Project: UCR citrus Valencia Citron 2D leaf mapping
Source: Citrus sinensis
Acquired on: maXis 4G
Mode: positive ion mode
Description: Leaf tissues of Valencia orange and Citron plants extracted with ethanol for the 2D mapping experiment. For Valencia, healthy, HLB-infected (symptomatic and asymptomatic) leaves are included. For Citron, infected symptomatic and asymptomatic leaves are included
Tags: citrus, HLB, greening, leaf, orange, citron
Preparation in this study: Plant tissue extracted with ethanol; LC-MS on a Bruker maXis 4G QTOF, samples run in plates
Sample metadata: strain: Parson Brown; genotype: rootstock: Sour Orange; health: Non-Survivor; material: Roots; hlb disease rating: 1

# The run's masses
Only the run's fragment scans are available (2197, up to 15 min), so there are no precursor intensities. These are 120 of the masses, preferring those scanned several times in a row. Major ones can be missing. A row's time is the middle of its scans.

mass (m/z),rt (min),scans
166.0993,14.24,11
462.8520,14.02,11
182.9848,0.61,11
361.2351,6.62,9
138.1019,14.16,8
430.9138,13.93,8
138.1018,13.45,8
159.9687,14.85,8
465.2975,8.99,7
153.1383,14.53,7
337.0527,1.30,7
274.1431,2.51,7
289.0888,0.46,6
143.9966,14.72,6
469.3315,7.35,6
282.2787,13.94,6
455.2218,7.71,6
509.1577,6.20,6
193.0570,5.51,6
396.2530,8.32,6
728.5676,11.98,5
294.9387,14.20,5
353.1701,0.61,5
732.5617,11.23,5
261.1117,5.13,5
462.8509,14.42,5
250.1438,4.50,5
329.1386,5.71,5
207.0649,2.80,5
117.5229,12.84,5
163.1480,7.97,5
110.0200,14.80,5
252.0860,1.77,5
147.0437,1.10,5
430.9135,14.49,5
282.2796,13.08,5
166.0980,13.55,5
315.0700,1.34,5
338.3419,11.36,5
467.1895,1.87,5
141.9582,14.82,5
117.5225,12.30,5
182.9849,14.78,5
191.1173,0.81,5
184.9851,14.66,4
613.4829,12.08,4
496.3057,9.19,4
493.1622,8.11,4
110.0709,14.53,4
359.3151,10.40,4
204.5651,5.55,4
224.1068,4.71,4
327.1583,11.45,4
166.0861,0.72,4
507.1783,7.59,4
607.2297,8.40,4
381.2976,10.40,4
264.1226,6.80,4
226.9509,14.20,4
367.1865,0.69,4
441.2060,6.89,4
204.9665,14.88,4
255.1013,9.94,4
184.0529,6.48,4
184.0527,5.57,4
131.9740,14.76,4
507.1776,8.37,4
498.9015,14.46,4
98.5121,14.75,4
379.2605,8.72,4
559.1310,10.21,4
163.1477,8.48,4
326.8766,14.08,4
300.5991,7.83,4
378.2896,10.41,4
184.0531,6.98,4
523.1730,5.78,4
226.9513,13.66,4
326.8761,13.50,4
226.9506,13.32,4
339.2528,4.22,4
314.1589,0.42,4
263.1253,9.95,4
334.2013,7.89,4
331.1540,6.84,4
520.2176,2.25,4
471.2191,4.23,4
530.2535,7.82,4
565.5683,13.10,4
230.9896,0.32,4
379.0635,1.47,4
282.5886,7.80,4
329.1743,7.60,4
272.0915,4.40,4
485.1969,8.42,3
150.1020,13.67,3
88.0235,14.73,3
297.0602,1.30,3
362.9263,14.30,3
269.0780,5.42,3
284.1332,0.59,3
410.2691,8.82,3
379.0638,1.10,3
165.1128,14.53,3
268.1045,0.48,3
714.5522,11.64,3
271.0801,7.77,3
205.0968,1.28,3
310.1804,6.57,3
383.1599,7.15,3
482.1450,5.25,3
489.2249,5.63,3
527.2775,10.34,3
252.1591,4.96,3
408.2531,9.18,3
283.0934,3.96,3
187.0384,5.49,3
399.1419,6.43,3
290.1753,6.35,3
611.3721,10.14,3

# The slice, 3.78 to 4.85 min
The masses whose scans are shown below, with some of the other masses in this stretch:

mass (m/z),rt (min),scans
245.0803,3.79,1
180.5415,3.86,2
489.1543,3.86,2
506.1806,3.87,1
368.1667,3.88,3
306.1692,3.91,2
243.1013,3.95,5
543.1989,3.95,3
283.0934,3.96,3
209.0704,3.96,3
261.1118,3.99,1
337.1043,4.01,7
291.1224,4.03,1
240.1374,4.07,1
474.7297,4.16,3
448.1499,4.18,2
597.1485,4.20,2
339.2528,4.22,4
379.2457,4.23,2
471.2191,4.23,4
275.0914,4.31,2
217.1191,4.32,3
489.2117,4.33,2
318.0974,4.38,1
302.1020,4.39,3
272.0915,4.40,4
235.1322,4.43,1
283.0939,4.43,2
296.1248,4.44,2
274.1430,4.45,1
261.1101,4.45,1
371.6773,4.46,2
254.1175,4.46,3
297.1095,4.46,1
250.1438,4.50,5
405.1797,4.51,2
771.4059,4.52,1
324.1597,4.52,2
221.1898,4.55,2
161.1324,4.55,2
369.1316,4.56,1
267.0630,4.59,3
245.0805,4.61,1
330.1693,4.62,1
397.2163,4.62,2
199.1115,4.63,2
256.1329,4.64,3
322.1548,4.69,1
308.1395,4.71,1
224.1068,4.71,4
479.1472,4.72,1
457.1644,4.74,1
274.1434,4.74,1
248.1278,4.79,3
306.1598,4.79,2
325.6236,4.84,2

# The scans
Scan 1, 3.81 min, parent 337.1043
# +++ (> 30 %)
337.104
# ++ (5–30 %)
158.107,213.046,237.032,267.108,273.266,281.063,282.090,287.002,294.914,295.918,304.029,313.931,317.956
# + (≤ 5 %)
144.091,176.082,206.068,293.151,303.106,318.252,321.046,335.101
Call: Best ion formula, uncertain: C20H17O5+. A better scan would help confirm this.

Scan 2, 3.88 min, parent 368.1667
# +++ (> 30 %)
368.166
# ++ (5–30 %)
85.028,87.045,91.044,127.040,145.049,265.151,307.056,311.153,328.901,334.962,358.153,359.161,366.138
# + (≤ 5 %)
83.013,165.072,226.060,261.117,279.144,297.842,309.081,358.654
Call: Fragments with one fitting formula: 87.045 C4H7O2+, 83.013 C4H3O2+.

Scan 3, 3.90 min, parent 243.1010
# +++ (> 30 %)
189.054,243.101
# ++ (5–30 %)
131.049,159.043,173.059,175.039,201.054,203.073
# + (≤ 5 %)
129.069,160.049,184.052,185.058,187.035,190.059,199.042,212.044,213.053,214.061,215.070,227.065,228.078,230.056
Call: The ion is C15H15O3+. Likely class: Coumarins and derivatives.
Peak assignments: 131.049: C9H7O+; 159.043: C10H7O2+ (C5H8O lost); 173.059: C11H9O2+ (C4H6O lost); 175.039: C10H7O3+ (C5H8 lost); 185.058: C12H9O2+ (C3H6O lost); 189.054: C11H9O3+ (C4H6 lost); 201.054: C12H9O3+ (C3H6 lost); 213.053: C13H9O3+ (C2H6 lost); 215.070: C13H11O3+ (C2H4 lost); 243.101: C15H15O3+ (precursor)

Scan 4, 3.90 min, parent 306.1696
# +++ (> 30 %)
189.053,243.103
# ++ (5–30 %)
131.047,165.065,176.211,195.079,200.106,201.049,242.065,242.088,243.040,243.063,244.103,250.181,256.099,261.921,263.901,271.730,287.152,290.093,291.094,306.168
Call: Best ion formula, uncertain: C17H24NO4+.
Peak assignments: 189.053: C11H9O3+; 195.079: C14H11O+; 200.106: C13H14NO+; 243.103: C15H15O3+; 250.181: C15H24NO2+ (C2O2 lost); 306.168: C17H24NO4+ (precursor)

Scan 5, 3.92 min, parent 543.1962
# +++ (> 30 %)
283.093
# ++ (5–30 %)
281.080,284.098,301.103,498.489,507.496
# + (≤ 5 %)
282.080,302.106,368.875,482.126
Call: The ion is C30H32NaO8+.
Peak assignments: 283.093: C15H16NaO4+; 301.103: C15H18NaO5+

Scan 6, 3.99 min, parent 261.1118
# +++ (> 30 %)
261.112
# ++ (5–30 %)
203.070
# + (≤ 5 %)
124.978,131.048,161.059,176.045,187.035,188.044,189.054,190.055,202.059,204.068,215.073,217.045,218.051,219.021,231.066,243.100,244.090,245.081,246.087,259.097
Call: The ion is C15H17O4+.
Peak assignments: 131.048: C9H7O+; 161.059: C10H9O2+; 189.054: C11H9O3+ (C4H8O lost); 203.070: C12H11O3+ (C3H6O lost); 231.066: C13H11O4+ (C2H6 lost); 243.100: C15H15O3+ (H2O lost); 245.081: C14H13O4+ (CH4 lost); 261.112: C15H17O4+ (precursor)

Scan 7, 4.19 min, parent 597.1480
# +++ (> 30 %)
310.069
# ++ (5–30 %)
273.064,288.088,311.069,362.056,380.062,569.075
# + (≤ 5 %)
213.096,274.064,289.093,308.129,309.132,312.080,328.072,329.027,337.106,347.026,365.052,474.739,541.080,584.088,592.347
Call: The ion is C30H26N2NaO10+.
Peak assignments: 288.088: C15H14NO5+; 380.062: C16H14NO10+

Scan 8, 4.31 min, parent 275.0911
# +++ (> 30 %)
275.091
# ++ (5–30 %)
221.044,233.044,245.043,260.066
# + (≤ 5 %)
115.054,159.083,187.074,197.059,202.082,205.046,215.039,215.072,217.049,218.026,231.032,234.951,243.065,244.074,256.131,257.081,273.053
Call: C15H15O5+; most likely C15H14O5 as [M+H]+. No structure assigned. Likely class: Coumarins and derivatives.
Peak assignments: 115.054: C9H7+; 187.074: C12H11O2+ (C3H4O3 lost); 197.059: C13H9O2+ (C2H6O3 lost); 217.049: C12H9O4+ (C3H6O lost); 221.044: C11H9O5+ (C4H6 lost); 233.044: C12H9O5+ (C3H6 lost); 243.065: C14H11O4+ (CH4O lost); 245.043: C13H9O5+ (C2H6 lost); 257.081: C15H13O4+ (H2O lost); 275.091: C15H15O5+ (precursor)

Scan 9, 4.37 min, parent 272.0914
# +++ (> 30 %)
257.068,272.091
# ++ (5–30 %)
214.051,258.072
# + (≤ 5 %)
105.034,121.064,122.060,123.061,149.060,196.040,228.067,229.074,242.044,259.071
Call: C15H14NO4+; most likely C15H13NO4 as [M+H]+. No structure assigned.
Peak assignments: 105.034: C7H5O+; 122.060: C7H8NO+; 149.060: C9H9O2+; 214.051: C12H8NO3+ (C3H6O lost); 242.044: C13H8NO4+ (C2H6 lost); 272.091: C15H14NO4+ (precursor)

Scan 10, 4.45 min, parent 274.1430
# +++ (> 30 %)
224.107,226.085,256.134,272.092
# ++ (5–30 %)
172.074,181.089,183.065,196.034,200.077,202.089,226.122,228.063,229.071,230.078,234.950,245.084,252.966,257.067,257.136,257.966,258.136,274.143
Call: C16H20NO3+; most likely C16H19NO3 as [M+H]+. No structure assigned. Likely class: Quinolines and derivatives.
Peak assignments: 224.107: C15H14NO+; 226.085: C14H12NO2+; 226.122: C15H16NO+ (CH4O2 lost); 256.134: C16H18NO2+ (H2O lost); 274.143: C16H20NO3+ (precursor)

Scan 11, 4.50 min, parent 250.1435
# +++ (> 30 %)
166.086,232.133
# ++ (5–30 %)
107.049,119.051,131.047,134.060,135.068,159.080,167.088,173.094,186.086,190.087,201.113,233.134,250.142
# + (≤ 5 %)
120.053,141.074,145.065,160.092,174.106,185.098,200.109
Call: The ion is C14H20NO3+. Likely class: Phenol ethers.
Peak assignments: 107.049: C7H7O+; 134.060: C8H8NO+; 159.080: C11H11O+ (C3H9NO2 lost); 166.086: C9H12NO2+ (C5H8O lost); 173.094: C12H13O+ (C2H7NO2 lost); 190.087: C11H12NO2+ (C3H8O lost); 232.133: C14H18NO2+ (H2O lost); 250.142: C14H20NO3+ (precursor)

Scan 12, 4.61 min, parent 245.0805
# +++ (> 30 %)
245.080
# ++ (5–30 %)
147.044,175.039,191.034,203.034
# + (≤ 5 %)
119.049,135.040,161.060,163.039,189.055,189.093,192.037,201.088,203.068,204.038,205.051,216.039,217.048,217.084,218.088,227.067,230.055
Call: The ion is C14H13O4+. Likely class: Coumarins and derivatives.
Peak assignments: 119.049: C8H7O+; 147.044: C9H7O2+ (C5H6O2 lost); 161.060: C10H9O2+ (C4H4O2 lost); 163.039: C9H7O3+ (C5H6O lost); 175.039: C10H7O3+ (C4H6O lost); 189.055: C11H9O3+ (C3H4O lost); 191.034: C10H7O4+ (C4H6 lost); 203.034: C11H7O4+ (C3H6 lost); 203.068: C12H11O3+ (C2H2O lost); 205.051: C11H9O4+ (C3H4 lost); 217.048: C12H9O4+ (C2H4 lost); 217.084: C13H13O3+ (CO lost); 245.080: C14H13O4+ (precursor)

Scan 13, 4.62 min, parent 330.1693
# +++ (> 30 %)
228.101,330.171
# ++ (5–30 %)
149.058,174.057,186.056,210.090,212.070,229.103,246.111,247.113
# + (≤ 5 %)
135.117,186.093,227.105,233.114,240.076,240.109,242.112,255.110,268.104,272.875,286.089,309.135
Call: C19H24NO4+; most likely C19H23NO4 as [M+H]+. No structure assigned. Likely class: Quinolines and derivatives.
Peak assignments: 149.058: C9H9O2+; 186.056: C11H8NO2+; 210.090: C14H12NO+; 212.070: C13H10NO2+; 228.101: C14H14NO2+; 246.111: C14H16NO3+ (C5H8O lost); 247.113: C18H15O+; 330.171: C19H24NO4+ (precursor)

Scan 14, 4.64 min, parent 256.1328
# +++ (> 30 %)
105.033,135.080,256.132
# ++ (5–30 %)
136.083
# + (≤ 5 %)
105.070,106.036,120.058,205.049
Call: The ion is C16H18NO2+. Likely class: Benzene and substituted derivatives.
Peak assignments: 105.033: C7H5O+; 135.080: C9H11O+; 256.132: C16H18NO2+ (precursor)

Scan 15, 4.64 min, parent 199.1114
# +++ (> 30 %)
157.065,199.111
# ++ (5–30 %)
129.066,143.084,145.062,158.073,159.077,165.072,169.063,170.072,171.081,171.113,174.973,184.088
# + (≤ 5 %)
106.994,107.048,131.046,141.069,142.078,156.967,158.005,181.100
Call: The ion is C14H15O+.
Peak assignments: 107.048: C7H7O+ (C7H8 lost); 141.069: C11H9+ (C3H6O lost); 143.084: C11H11+ (C3H4O lost); 157.065: C11H9O+ (C3H6 lost); 171.081: C12H11O+ (C2H4 lost); 181.100: C14H13+ (H2O lost); 199.111: C14H15O+ (precursor)

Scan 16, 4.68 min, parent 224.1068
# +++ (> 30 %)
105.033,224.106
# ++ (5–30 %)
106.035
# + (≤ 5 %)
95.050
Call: The ion is C15H14NO+. A better scan would help confirm this.
Peak assignments: 105.033: C7H5O+; 224.106: C15H14NO+ (precursor)

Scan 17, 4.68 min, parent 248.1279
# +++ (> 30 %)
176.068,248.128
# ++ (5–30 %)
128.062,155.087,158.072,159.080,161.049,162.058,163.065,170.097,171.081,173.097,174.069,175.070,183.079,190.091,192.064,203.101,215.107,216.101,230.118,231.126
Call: The ion is C14H18NO3+. A better scan would help confirm this.

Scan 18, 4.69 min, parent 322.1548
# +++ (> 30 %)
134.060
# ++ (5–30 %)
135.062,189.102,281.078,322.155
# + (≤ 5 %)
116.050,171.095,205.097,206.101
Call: C19H20N3O2+; most likely C19H19N3O2 as [M+H]+. No structure assigned.
Peak assignments: 134.060: C8H8NO+; 189.102: C11H13N2O+; 205.097: C11H13N2O2+; 322.155: C19H20N3O2+ (precursor)
Ranked candidates for C19H19N3O2 [M+H]+: CNc1ccccc1C(=O)N1CCOC(c2cccc(C#N)c2)C1 (in silico) (0.13); something else (0.87)

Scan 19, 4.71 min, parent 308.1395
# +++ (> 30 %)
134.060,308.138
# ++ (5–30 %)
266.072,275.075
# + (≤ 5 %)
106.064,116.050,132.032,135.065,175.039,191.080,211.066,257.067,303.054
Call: C18H18N3O2+; most likely C18H17N3O2 as [M+H]+. No structure assigned.
Peak assignments: 116.050: C8H6N+; 134.060: C8H8NO+; 308.138: C18H18N3O2+ (precursor)
Ranked candidates for C18H17N3O2 [M+H]+: Anitrazafen, COc1ccc(-c2nnc(C)nc2-c2ccc(OC)cc2)cc1 (0.37); CNc1ccccc1C(=O)NCC(=O)c1c[nH]c2ccccc12 (in silico) (0.07); something else (0.56)

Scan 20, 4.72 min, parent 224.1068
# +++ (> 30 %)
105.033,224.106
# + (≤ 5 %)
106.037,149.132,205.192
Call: The ion is C15H14NO+. A better scan would help confirm this.
Peak assignments: 105.033: C7H5O+; 224.106: C15H14NO+ (precursor)

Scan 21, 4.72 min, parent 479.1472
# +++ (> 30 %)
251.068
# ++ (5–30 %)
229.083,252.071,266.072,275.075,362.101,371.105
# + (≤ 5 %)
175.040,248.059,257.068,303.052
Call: The ion is C28H24NaO6+. Likely class: Coumarins and derivatives.

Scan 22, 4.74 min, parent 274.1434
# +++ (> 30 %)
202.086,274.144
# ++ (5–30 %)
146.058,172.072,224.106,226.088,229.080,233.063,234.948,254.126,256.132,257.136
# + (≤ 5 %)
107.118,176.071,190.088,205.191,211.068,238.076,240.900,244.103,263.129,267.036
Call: Best ion formula, uncertain: C16H20NO3+.

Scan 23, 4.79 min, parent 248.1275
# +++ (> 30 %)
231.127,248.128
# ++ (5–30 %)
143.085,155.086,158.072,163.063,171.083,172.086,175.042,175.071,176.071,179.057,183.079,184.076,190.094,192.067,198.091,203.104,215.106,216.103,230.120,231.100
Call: The ion is best explained as C14H18NO3+.
Peak assignments: 143.085: C11H11+; 155.086: C12H11+ (C2H7NO3 lost); 176.071: C10H10NO2+ (C4H8O lost); 183.079: C13H11O+; 184.076: C12H10NO+; 198.091: C13H12NO+; 216.103: C13H14NO2+ (CH4O lost); 231.100: C14H15O3+ (NH3 lost); 248.128: C14H18NO3+ (precursor)

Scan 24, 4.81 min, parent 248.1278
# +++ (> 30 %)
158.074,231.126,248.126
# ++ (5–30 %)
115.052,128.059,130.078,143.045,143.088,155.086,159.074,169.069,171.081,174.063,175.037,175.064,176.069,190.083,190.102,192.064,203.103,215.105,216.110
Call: Best ion formula, uncertain: C14H18NO3+.

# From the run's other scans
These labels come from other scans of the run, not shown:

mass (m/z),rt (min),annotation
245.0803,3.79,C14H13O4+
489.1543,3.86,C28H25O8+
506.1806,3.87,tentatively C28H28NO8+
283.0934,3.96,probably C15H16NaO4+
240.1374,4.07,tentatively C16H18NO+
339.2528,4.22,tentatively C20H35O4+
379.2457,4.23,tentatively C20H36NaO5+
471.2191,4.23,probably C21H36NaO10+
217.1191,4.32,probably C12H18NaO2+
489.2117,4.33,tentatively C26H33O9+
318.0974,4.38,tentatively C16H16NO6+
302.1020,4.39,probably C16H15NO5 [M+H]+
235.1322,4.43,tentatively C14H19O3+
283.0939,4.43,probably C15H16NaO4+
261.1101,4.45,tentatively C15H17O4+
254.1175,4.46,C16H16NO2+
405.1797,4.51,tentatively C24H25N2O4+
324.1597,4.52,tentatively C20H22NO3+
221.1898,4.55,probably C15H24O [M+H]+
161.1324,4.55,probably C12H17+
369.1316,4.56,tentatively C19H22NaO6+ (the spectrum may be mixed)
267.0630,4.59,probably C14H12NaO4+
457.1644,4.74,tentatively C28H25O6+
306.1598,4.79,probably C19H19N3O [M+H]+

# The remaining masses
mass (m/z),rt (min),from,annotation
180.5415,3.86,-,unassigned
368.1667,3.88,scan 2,unassigned
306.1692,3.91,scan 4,tentatively C17H24NO4+
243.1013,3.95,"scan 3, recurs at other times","C15H15O3+ (perhaps background, or a peak's tail)"
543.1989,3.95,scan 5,C30H32NaO8+
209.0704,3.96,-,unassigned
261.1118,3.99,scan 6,C15H17O4+
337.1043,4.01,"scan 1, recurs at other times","tentatively C20H17O5+ (perhaps background, or a peak's tail)"
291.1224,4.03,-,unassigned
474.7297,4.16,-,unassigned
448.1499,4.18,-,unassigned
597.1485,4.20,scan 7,C30H26N2NaO10+
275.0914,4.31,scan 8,probably C15H14O5 [M+H]+
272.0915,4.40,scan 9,probably C15H13NO4 [M+H]+
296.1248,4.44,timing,probably [M+Na]+ of the molecule that gives 274.1430 (C16H19NO3)
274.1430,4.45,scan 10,probably C16H19NO3 [M+H]+
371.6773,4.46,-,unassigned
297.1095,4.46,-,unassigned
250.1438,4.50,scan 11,C14H20NO3+
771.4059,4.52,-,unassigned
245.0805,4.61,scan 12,C14H13O4+
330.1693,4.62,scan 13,probably C19H23NO4 [M+H]+
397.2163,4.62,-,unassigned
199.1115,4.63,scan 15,C14H15O+
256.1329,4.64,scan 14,C16H18NO2+
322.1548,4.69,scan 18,probably C19H19N3O2 [M+H]+
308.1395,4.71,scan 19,probably C18H17N3O2 [M+H]+
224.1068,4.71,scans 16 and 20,probably C15H14NO+
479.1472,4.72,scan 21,C28H24NaO6+
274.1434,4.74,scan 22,tentatively C16H20NO3+
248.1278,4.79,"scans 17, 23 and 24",probably C14H18NO3+
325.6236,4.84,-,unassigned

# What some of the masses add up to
- At 4.45 min, 2 masses probably come from one molecule, C16H19NO3: 274.1430 [M+H]+ and 296.1248 [M+Na]+.